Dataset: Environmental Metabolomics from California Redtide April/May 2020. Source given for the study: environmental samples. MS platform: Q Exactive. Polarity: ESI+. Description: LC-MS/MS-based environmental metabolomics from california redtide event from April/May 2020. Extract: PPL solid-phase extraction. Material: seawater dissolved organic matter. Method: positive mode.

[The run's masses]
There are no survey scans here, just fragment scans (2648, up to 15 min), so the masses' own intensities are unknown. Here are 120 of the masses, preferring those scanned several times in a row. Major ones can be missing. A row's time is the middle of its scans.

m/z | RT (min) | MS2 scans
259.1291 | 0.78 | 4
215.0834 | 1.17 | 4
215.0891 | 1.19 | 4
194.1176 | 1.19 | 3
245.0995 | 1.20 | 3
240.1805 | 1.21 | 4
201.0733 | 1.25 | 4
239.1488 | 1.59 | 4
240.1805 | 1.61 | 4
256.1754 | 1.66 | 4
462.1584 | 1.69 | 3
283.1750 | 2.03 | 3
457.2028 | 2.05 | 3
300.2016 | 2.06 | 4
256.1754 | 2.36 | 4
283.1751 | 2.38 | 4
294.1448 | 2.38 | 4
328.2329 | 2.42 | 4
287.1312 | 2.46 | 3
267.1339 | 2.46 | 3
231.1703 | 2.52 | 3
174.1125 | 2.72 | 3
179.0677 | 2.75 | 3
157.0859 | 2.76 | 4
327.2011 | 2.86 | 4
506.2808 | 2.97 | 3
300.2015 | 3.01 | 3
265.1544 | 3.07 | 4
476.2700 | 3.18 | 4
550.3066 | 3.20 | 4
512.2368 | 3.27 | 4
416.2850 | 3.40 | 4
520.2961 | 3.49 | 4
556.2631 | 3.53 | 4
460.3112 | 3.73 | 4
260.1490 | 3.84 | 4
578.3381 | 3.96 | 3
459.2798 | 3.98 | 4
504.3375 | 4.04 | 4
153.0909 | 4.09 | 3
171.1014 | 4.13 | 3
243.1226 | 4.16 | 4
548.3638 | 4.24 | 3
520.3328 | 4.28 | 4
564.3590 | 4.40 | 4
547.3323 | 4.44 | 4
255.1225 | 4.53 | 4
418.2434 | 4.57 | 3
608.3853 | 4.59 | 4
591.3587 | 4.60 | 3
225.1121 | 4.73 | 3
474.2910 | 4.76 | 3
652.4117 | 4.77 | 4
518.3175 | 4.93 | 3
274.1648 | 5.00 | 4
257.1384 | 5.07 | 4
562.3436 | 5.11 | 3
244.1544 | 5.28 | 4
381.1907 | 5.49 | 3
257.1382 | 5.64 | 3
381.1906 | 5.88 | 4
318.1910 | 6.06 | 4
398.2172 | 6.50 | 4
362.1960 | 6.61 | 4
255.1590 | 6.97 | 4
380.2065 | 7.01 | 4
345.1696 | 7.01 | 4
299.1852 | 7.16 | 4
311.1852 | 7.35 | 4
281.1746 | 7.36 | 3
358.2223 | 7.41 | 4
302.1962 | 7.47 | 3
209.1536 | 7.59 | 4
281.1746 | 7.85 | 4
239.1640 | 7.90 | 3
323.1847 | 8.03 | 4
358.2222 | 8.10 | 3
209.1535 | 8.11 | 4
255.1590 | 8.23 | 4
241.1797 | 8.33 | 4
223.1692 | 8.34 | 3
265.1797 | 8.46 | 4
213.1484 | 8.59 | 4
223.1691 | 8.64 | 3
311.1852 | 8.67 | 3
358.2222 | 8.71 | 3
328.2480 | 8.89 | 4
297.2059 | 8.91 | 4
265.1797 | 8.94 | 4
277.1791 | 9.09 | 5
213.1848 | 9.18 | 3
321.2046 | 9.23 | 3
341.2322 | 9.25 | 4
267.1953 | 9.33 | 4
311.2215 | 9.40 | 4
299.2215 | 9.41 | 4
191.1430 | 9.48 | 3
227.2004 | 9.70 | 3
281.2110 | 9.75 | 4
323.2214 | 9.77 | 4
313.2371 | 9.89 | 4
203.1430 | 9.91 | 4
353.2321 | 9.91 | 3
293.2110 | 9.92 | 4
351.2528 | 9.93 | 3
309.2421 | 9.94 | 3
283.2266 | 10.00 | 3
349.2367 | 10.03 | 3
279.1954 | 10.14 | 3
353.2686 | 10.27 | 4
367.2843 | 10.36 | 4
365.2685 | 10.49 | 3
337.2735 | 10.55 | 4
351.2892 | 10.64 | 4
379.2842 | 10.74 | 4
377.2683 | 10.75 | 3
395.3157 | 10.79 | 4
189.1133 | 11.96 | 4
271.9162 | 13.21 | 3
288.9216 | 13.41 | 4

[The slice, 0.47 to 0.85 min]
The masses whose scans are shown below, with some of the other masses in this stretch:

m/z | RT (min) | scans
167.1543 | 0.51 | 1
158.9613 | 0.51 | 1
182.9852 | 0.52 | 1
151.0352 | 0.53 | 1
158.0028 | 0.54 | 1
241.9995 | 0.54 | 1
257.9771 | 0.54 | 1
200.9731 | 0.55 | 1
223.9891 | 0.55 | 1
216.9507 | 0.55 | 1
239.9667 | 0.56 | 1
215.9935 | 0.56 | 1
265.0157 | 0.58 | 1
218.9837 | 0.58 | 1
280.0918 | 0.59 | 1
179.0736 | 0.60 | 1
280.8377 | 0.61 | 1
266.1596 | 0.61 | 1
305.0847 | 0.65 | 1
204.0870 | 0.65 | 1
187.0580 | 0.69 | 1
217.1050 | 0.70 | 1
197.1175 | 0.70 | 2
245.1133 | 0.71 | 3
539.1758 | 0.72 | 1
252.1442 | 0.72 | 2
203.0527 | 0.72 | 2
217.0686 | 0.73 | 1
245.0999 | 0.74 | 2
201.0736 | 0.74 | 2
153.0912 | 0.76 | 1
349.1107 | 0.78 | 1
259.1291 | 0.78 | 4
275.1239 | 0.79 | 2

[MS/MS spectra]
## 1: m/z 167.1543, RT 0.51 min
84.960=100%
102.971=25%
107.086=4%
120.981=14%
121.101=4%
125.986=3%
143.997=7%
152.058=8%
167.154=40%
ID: Best ion formula, uncertain: C10H19N2+. This spectrum alone may not be enough to confirm it. Much of the strong signal is not assigned to this ion.

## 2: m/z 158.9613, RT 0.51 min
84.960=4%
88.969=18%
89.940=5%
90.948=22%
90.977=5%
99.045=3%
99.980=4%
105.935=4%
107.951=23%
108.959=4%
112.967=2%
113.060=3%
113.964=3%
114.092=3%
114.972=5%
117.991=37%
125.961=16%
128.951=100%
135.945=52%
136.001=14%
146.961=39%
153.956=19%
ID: Reads as salt cluster ion. Confidence 0.80.

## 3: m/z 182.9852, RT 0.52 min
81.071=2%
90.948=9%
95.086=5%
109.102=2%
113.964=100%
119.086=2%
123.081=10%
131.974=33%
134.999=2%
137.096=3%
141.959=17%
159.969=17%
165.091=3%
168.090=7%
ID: Reads as inorganic or metal-containing ion. This scan alone may not settle the call. Confidence 0.78.

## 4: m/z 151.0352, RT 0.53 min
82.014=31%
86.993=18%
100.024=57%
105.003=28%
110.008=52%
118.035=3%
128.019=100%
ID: Likely magnesium adduct ion: MgC5H7N2O2+. Confidence 0.79.

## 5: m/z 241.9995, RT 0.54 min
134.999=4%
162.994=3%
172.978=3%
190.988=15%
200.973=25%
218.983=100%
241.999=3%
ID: Reads as inorganic or metal-containing ion. Confidence 0.80.

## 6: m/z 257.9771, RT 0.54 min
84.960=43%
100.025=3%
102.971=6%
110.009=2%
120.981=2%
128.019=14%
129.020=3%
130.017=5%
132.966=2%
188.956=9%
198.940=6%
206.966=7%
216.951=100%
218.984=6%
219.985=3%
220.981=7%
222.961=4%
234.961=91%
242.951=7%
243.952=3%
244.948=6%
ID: Reads as inorganic or metal-containing ion. Confidence 0.80.

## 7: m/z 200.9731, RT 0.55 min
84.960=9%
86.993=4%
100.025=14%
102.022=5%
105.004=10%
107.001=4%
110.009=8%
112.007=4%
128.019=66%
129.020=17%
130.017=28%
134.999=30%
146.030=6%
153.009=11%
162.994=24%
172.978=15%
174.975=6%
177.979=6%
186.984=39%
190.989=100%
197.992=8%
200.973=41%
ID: Likely calcium adduct ion: CaC8H3NO3+. This scan alone may not settle the call. Confidence 0.91.

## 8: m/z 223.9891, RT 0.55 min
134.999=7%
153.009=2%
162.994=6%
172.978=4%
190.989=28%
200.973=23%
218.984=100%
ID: Reads as metal adduct ion. Confidence 0.58.

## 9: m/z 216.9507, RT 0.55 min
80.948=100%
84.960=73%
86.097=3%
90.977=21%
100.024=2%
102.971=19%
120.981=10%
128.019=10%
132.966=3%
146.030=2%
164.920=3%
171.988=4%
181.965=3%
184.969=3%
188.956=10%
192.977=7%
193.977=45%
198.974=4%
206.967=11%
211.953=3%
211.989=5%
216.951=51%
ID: Reads as inorganic or metal-containing ion. Confidence 0.80.

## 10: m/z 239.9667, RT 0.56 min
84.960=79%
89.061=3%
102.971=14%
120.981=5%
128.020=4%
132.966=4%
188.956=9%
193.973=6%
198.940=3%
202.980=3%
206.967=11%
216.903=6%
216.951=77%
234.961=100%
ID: Reads as inorganic or metal-containing ion. Confidence 0.80.

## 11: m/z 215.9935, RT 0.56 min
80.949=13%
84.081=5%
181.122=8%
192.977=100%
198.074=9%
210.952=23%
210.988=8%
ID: Reads as inorganic or metal-containing ion. Confidence 0.80.

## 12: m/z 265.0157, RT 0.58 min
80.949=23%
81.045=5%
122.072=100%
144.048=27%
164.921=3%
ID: Reads as inorganic or metal-containing ion. This scan alone may not settle the call. Confidence 0.78.

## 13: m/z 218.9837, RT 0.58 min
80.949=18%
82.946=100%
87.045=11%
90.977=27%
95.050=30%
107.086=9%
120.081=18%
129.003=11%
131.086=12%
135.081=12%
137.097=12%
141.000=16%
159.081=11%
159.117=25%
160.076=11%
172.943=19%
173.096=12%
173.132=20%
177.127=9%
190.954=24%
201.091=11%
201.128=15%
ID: Reads as inorganic or metal-containing ion. This scan alone may not settle the call. Confidence 0.78.

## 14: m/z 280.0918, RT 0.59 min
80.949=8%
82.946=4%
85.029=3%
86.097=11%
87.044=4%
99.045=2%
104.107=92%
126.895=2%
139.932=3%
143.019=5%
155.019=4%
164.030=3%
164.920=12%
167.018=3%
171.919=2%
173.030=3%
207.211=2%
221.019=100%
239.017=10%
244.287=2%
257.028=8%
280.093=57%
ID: Likely Glycero-3-phosphocholine, C[N+](C)(C)CCOP(=O)([O-])OCC(O)CO (C8H20NO6P, [M+Na]+). Confidence 0.83. Class: Glycerophospholipids.
Peaks:
  86.097 C5H12N+
  104.107 C5H14NO+ choline
  221.019 C5H11NaO6P+ (piece *CCOP(=O)([O-])OCC(O)CO)
  280.093 precursor
Candidates for C8H20NO6P [M+Na]+, with the chance of each:
  Glycero-3-phosphocholine, C[N+](C)(C)CCOP(=O)([O-])OCC(O)CO: 0.83
  beta-glycerylphosphocholine, C[N+](C)(C)CCOP(=O)([O-])OC(CO)CO: 0.03
  something else: 0.14

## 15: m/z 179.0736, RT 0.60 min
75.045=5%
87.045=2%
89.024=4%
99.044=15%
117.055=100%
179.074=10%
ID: Level 3: C7H14O3S | [M+H]+ | C[S+](C)CCC(O)CC(=O)[O-] or isomer. Compound class: Organic acids and derivatives / Hydroxy acids and derivatives.
Peaks:
  75.045 C3H7O2+
  87.045 C4H7O2+ (loss of C3H8OS)
  89.024 C3H5O3+ (loss of C4H10S)
  99.044 C5H7O2+
  117.055 C5H9O3+ (loss of C2H6S)
  179.074 precursor

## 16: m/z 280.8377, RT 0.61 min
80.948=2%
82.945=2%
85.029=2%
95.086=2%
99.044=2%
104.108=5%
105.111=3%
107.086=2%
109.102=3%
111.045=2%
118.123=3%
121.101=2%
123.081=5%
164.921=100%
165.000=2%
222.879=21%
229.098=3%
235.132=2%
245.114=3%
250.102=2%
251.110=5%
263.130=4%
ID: Reads as inorganic or metal-containing ion. Confidence 0.80.

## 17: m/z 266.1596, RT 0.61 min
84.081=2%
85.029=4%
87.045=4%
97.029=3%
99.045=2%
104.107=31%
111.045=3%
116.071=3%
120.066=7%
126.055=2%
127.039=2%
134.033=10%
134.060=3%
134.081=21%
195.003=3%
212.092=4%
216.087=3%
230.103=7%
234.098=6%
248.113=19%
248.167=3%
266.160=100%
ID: Mass differences fit C6H10O5 to 104.107. Fragments with one fitting formula: 134.081 C5H12NO3+, 120.066 C4H10NO3+, 116.071 C5H10NO2+, 104.107 C5H14NO+, 87.045 C4H7O2+, 84.081 C5H10N+. Commonly read as 104.107 (choline), though other structures fit.

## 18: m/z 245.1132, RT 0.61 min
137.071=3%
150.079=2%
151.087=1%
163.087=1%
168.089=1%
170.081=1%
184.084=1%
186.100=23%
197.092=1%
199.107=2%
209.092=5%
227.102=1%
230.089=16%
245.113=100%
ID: Likely Palythine, COC1=C(NCC(=O)O)CC(O)(CO)CC1=N (C10H16N2O5, [M+H]+). Confidence 0.79. Class: Carboxylic acids and derivatives.
Peaks:
  137.071 C7H9N2O+
  151.087 C8H11N2O+ (loss of C2H6O4)
  197.092 C9H13N2O3+ (loss of CH4O2)
  199.107 C9H15N2O3+ (loss of CH2O2)
  209.092 C10H13N2O3+ (loss of 2 H2O)
  227.102 C10H15N2O4+ (loss of H2O)
  230.089 C9H14N2O5+•
  245.113 precursor
Candidates for C10H16N2O5 [M+H]+, with the chance of each:
  Palythine, COC1=C(NCC(=O)O)CC(O)(CO)CC1=N: 0.79
  something else: 0.21

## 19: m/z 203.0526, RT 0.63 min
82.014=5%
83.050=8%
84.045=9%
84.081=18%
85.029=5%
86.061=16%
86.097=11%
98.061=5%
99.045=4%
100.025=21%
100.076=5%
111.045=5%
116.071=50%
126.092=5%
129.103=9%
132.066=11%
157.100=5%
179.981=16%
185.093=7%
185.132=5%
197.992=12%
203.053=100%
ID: Fragments with one fitting formula: 98.061 C5H8NO+, 84.045 C4H6NO+. Commonly read as 84.045 (glutamate or glutamine fragment), though other structures fit.

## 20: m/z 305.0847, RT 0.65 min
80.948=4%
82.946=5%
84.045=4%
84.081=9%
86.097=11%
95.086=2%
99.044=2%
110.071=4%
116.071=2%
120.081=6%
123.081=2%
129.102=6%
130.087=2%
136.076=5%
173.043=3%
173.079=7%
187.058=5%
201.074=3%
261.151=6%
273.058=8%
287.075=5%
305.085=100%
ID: Mass differences fit H2O to 287.075, CH4O to 273.058, C5H8O4 to 173.043. Fragments with one fitting formula: 130.087 C6H12NO2+, 116.071 C5H10NO2+, 110.071 C5H8N3+, 99.044 C5H7O2+, 95.086 C7H11+, 86.097 C5H12N+, 84.081 C5H10N+, 84.045 C4H6NO+. Commonly read as 110.071 (histidine immonium), 86.097 (leucine or isoleucine immonium), 84.081 (lysine or pipecolate immonium), though other structures fit.

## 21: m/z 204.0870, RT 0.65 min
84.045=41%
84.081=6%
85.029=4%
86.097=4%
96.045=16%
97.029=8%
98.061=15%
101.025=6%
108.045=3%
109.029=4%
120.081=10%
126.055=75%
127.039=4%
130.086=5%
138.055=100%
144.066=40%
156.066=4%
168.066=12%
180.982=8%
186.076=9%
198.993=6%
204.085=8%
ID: C8H15NO6, seen as [M+H-H2O]+. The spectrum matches N-acetylglucosamine, CC(O)=NC1C(O)OC(CO)C(O)C1O (MSI level 2). The isomer N-Acetyl-D-Mannosamine (CC(=O)NC(C=O)C(O)C(O)C(O)CO) fits about as well. Class: Organic oxygen compounds / Organooxygen compounds.
Peaks:
  84.045 C4H6NO+
  96.045 C5H6NO+
  97.029 C5H5O2+
  98.061 C5H8NO+
  108.045 C6H6NO+
  109.029 C6H5O2+
  126.055 C6H8NO2+ (loss of C2H6O3)
  127.039 C6H7O3+ (loss of C2H7NO2)
  138.055 C7H8NO2+
  144.066 C6H10NO3+ (loss of C2H4O2)
  168.066 C8H10NO3+ (loss of 2 H2O)
  186.076 C8H12NO4+ (loss of H2O)
  204.085 precursor

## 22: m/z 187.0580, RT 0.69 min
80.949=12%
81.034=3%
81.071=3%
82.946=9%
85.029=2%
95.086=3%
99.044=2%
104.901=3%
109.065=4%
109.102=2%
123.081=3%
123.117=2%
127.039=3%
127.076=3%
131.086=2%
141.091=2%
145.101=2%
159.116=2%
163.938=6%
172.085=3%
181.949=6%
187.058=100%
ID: Best ion formula, uncertain: C6H12NaO5+. This spectrum alone may not be enough to confirm it.

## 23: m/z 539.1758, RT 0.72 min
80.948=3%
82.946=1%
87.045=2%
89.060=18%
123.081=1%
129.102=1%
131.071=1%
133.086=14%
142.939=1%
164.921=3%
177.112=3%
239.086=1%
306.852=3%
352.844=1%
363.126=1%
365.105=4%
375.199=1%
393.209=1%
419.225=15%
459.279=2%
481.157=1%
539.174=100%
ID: Fragments with one fitting formula: 89.060 C4H9O2+, 87.045 C4H7O2+. Commonly read as 89.060 (polyethylene glycol unit), though other structures fit.

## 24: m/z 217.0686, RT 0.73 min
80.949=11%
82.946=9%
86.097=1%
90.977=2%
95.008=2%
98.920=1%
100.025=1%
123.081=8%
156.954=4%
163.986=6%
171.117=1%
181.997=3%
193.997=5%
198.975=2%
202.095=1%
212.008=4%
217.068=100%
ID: Best ion formula, uncertain: C7H14NaO6+. This scan alone may not settle the call.

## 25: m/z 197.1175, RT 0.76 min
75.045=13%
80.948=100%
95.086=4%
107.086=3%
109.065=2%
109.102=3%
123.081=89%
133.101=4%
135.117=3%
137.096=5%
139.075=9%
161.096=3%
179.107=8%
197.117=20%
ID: Composition C11H17O3+; not identified further. Confidence 0.98.
Peaks:
  75.045 C3H7O2+
  139.075 C8H11O2+ (loss of C3H6O)
  179.107 C11H15O2+ (loss of H2O)
  197.117 precursor

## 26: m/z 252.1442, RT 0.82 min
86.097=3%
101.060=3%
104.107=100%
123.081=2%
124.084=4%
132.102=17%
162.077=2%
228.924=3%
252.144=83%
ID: Ion C10H22NO6+, likely [M]+ of C10H22NO6; structure open. Confidence 0.79.
Peaks:
  104.107 C5H14NO+
  132.102 C6H14NO2+
  252.144 precursor
Candidates for C10H22NO6 [M]+, with the chance of each:
  C[N+](C)(C)CCOC(=O)C(O)C(O)C(O)CO (in silico): 0.20
  something else: 0.80

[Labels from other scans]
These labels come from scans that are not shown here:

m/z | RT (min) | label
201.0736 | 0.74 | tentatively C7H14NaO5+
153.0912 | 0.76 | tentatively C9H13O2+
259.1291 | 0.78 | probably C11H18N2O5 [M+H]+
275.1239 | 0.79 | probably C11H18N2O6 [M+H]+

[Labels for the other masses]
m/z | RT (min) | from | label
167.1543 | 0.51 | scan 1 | tentatively C10H19N2+ (the spectrum may be mixed)
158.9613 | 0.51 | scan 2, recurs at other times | probably a salt cluster ion (perhaps background, or a peak's tail)
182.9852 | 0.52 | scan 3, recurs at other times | probably an inorganic or metal-containing ion (perhaps background, or a peak's tail)
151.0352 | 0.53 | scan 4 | probably a magnesium adduct ion
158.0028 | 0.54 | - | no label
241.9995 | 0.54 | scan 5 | probably an inorganic or metal-containing ion
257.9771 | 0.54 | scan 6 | probably an inorganic or metal-containing ion
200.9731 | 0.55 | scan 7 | probably a calcium adduct ion
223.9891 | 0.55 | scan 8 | probably a metal adduct ion
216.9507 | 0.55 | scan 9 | probably an inorganic or metal-containing ion
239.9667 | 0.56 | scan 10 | probably an inorganic or metal-containing ion
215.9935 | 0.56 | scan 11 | probably an inorganic or metal-containing ion
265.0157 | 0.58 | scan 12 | probably an inorganic or metal-containing ion
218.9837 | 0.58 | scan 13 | probably an inorganic or metal-containing ion
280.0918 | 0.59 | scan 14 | likely Glycero-3-phosphocholine, C8H20NO6P [M+Na]+
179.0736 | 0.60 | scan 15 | tentatively C[S+](C)CCC(O)CC(=O)[O-] or an isomer, C7H14O3S [M+H]+
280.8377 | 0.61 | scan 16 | probably an inorganic or metal-containing ion
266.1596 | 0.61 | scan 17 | no label
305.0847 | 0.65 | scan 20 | no label
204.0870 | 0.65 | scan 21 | putatively N-acetylglucosamine or an isomer, C8H15NO6 [M+H-H2O]+
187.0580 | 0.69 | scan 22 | tentatively C6H12NaO5+
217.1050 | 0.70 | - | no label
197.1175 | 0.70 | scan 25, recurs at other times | C11H17O3+ (perhaps background, or a peak's tail)
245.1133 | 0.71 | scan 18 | likely Palythine, C10H16N2O5 [M+H]+
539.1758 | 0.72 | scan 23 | no label
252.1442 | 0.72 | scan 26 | probably C10H22NO6 [M]+
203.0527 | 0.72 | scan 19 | no label
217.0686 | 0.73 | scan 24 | tentatively C7H14NaO6+
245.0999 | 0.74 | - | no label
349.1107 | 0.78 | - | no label